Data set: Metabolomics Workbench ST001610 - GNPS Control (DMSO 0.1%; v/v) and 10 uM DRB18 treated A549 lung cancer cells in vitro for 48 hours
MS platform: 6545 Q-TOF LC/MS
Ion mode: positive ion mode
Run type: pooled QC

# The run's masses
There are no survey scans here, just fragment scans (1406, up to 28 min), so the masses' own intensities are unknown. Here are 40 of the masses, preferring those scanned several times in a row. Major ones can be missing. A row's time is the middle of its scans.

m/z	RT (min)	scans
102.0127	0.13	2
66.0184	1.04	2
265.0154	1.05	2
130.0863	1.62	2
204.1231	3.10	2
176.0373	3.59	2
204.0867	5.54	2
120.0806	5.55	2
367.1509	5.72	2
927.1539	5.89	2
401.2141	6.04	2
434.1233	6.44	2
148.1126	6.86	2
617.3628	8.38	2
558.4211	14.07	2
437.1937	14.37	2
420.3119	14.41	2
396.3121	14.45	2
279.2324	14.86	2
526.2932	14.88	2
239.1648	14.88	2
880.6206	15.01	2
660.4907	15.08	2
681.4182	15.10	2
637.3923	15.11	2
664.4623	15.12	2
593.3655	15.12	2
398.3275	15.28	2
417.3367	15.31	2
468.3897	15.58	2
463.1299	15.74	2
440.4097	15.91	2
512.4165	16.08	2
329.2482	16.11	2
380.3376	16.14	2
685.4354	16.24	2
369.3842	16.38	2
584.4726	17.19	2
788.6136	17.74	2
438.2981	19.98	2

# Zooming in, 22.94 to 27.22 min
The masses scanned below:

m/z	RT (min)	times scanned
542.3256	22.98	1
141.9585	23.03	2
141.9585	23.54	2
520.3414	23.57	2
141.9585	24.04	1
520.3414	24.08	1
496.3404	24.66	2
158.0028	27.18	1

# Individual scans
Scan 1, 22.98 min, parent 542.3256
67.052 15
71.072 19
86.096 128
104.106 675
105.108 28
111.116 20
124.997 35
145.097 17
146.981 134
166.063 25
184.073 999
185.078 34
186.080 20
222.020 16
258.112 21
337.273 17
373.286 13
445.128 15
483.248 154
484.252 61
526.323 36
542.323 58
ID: Probably LPC 20:5, C28H48NO7P, as [M+H]+. (p = 0.80).
Peak assignments: 542.323 = C28H49NO7P+ (precursor); 184.073 = C5H15NO4P+; 104.106 = C5H14NO+; 86.096 = C5H12N+

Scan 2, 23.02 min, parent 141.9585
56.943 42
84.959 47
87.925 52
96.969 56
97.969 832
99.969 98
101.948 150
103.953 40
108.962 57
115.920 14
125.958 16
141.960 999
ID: Likely inorganic or metal-containing ion. (p = 0.80)

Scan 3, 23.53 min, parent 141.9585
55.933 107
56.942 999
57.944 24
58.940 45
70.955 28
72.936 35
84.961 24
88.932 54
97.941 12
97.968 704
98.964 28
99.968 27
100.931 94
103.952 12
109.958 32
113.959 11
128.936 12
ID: Likely inorganic or metal-containing ion. (p = 0.80)

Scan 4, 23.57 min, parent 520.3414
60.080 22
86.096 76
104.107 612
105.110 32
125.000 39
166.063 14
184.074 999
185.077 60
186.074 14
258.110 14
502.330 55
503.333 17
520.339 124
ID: Level 3: LPC 18:2 | C26H50NO7P | [M+H]+.
Peak assignments: 520.339 = C26H51NO7P+ (precursor); 502.330 = C26H49NO6P+ loss of H2O; 104.107 = C5H14NO+; 86.096 = C5H12N+

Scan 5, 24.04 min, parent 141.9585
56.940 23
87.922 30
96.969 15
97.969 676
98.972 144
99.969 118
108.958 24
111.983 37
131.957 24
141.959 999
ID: Likely inorganic or metal-containing ion. (p = 0.65)

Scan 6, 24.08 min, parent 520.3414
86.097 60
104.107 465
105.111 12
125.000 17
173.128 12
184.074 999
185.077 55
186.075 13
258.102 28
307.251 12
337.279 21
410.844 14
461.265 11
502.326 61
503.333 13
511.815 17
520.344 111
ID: Lipid: LPC 18:2 (C26H50NO7P, [M+H]+).
Peak assignments: 520.344 = C26H51NO7P+ (precursor); 184.074 = C5H15NO4P+; 104.107 = C5H14NO+; 86.097 = C5H12N+

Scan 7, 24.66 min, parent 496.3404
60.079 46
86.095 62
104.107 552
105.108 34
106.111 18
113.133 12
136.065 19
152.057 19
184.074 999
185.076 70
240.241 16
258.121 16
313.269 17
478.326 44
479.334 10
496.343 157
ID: Fragments are those of a lysophosphatidylcholine. Mass fits LPC 16:0, C24H50NO7P, as [M+H]+. Branching and the place of the chain on the backbone are not determined.
Peak assignments: 496.343 = C24H51NO7P+ (precursor); 184.074 = C5H15NO4P+; 104.107 = C5H14NO+

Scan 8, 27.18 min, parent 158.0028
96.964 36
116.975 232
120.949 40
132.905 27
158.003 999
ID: Likely inorganic or metal-containing ion. (p = 0.65)

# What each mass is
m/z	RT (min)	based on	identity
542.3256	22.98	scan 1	likely LPC 20:5, C28H48NO7P [M+H]+
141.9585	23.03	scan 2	probably an inorganic or metal-containing ion
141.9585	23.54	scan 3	probably an inorganic or metal-containing ion
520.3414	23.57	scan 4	LPC 18:2, C26H50NO7P [M+H]+
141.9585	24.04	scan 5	probably an inorganic or metal-containing ion
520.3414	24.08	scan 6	LPC 18:2, C26H50NO7P [M+H]+
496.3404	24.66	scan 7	LPC 16:0, C24H50NO7P [M+H]+
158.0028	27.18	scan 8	probably an inorganic or metal-containing ion